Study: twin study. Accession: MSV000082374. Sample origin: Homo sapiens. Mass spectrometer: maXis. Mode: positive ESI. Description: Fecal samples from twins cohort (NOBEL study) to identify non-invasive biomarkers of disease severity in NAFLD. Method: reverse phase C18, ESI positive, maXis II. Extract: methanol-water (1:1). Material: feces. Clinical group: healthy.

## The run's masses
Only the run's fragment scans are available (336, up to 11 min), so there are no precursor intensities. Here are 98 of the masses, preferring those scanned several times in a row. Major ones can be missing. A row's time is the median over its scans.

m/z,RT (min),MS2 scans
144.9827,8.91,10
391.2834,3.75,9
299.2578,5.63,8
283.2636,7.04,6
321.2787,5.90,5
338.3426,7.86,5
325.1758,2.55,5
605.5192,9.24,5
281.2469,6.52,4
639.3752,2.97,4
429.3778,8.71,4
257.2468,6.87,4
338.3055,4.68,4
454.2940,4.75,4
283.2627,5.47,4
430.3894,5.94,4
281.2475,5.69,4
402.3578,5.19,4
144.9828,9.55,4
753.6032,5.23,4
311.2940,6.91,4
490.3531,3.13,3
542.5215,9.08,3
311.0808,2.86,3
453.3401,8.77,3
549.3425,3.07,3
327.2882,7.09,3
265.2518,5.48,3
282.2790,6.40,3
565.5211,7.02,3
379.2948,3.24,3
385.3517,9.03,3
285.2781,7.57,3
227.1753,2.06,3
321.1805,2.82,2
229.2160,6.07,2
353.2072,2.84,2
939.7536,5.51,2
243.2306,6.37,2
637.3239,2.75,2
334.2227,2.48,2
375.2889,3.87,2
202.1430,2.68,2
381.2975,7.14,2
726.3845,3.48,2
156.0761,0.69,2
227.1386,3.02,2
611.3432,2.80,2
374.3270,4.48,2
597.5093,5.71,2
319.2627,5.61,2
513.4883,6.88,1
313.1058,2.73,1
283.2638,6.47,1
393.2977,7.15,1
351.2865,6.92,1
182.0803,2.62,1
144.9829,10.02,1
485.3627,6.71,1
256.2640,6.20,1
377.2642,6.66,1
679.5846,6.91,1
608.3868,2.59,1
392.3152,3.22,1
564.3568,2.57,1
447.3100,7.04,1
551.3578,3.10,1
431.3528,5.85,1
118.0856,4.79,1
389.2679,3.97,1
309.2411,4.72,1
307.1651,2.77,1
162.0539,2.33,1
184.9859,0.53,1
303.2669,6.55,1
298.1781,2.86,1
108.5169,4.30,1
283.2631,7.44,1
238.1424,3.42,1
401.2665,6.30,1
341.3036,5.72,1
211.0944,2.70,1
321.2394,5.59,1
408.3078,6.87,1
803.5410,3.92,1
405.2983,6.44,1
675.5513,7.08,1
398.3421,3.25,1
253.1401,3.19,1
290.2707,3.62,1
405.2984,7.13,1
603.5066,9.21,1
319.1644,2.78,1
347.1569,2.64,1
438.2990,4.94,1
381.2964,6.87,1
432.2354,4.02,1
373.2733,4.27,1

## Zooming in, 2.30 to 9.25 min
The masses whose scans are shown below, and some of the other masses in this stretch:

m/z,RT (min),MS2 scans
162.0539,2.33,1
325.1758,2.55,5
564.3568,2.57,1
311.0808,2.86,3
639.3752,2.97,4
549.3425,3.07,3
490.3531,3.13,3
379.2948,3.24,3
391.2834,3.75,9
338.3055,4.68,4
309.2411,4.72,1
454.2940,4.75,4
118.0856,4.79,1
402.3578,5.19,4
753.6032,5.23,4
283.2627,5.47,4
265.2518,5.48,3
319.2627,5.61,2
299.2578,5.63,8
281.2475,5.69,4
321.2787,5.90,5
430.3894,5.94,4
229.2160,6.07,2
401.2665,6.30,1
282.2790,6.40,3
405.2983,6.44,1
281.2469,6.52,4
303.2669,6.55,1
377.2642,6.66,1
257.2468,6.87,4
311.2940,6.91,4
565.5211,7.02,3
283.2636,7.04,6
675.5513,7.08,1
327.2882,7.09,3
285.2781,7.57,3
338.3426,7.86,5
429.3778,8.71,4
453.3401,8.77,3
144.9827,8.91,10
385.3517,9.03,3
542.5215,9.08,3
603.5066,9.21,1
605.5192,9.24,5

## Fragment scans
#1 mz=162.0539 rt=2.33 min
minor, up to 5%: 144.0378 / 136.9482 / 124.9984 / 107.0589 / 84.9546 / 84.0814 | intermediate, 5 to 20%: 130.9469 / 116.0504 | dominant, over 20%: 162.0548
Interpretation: The ion is C9H8NO2+. A better scan would help confirm this.

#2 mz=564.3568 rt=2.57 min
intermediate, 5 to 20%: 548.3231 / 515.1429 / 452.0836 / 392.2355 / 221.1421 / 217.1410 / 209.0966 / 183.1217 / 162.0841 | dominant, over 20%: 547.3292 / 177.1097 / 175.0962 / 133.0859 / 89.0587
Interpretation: [M+NH4]+ of C24H50O13, probably dodecaethylene glycol, OCCOCCOCCOCCOCCOCCOCCOCCOCCOCCOCCOCCO.

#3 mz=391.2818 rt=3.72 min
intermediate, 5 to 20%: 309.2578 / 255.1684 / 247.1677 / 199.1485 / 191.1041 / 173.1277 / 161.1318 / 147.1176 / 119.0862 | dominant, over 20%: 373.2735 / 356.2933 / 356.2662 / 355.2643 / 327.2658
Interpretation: The ion is C24H39O4+. A better scan would help confirm this.

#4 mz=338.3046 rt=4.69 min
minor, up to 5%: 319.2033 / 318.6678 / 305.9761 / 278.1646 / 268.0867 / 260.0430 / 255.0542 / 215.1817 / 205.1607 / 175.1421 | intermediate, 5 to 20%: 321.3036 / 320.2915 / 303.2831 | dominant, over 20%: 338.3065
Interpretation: The ion is C21H40NO2+.

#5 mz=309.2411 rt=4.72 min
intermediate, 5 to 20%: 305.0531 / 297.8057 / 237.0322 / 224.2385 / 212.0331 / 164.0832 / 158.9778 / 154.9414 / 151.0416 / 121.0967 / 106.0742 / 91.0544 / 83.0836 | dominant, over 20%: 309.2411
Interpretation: Tentative composition C19H33O3+. A better scan would help confirm this.

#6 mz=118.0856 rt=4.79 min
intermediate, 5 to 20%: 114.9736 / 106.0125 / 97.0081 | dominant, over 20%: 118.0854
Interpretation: Tentative composition C5H12NO2+.

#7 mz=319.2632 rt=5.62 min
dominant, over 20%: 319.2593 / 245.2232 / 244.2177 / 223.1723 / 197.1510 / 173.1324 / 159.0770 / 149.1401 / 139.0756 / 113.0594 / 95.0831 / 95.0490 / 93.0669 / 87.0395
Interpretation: Low-mass fragments fit 173.1324 C13H17+, 139.0756 C8H11O2+.

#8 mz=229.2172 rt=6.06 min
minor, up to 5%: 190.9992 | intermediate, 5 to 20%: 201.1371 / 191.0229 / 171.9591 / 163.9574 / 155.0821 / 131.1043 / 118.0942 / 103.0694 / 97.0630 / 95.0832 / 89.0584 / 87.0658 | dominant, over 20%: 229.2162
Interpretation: The ion is C14H29O2+. A better scan would help confirm this.

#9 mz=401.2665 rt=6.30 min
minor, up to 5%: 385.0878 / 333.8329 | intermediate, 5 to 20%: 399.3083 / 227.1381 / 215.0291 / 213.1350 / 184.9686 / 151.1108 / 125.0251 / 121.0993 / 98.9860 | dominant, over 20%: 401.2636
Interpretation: Tentative composition C23H38NaO4+. A better scan would help confirm this.

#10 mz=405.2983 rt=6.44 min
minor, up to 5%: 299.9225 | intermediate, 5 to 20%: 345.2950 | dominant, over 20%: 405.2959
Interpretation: The ion is C23H42NaO4+. This ion alone may not settle the call.

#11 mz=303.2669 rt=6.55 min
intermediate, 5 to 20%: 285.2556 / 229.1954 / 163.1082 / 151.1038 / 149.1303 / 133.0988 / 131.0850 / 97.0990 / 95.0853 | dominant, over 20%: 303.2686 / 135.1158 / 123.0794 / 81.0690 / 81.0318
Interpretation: Tentative composition C21H35O+.

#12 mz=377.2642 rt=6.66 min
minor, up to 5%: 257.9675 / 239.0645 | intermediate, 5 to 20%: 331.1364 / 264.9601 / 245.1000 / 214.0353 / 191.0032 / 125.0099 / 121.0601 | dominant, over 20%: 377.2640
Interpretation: Tentative composition C21H38NaO4+. This ion alone may not settle the call.

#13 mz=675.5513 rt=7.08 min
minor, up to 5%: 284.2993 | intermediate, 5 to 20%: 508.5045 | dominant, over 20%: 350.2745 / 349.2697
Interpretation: Tentative composition C40H76NaO6+. This ion alone may not settle the call. (p = 0.69).
Fragment ions: 349.2697 = C20H38NaO3+

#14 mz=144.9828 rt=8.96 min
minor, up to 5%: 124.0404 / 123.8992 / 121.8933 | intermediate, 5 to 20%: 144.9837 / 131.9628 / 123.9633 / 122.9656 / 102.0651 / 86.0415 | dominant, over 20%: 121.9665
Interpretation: Reads as inorganic or metal-containing ion. (p = 0.80)

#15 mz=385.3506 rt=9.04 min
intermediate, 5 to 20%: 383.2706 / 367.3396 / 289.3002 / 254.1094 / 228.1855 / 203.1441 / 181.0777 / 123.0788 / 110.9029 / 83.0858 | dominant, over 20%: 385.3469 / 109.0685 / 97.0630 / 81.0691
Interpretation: Neutral losses: H2O to 367.3396. Low-mass fragments fit 83.0858 C6H11+, 81.0691 C6H9+.

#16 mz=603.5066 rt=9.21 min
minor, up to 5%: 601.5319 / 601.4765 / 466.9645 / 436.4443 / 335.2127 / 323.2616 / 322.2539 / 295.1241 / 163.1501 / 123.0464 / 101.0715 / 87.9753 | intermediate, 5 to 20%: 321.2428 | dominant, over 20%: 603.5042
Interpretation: Low-mass fragments fit 101.0715 C4H9N2O+.

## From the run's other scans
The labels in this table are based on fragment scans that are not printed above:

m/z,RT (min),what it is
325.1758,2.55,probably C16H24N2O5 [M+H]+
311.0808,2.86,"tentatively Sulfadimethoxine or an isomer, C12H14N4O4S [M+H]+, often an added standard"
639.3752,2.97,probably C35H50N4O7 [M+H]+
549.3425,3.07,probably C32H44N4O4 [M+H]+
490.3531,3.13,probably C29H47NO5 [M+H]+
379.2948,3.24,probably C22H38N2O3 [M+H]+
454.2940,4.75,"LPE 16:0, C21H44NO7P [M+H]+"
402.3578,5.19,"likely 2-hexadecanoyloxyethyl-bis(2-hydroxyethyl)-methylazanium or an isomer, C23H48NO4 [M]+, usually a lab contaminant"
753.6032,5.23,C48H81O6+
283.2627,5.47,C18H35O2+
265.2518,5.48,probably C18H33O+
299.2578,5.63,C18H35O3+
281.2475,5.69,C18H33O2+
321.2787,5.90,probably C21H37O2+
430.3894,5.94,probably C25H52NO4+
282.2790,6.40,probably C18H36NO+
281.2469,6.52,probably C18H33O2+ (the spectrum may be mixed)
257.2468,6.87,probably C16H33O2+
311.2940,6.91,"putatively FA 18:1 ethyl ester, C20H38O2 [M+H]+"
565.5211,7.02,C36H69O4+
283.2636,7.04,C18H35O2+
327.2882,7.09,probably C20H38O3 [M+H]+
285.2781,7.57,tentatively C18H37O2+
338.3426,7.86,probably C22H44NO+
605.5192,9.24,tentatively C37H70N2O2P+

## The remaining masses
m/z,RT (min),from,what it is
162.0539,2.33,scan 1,probably C9H8NO2+
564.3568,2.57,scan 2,"likely dodecaethylene glycol, C24H50O13 [M+NH4]+, usually a lab contaminant"
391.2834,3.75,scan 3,probably C24H39O4+
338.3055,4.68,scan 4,probably C21H40NO2+
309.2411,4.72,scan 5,tentatively C19H33O3+
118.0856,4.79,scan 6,tentatively C5H12NO2+
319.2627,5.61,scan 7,unlabelled
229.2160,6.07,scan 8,probably C14H29O2+
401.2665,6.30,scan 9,tentatively C23H38NaO4+
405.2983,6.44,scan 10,probably C23H42NaO4+
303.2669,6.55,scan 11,tentatively C21H35O+
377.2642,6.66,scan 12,tentatively C21H38NaO4+
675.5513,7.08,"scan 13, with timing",probably [2M+Na]+ of the molecule that gives 327.2882 (C20H38O3)
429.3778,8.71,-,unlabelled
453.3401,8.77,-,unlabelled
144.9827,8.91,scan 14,probably an inorganic or metal-containing ion
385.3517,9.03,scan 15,unlabelled
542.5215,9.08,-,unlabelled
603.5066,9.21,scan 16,unlabelled

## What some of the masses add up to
- At 7.09 min, 2 masses probably come from one molecule, C20H38O3: 327.2882 [M+H]+ and 675.5513 [2M+Na]+.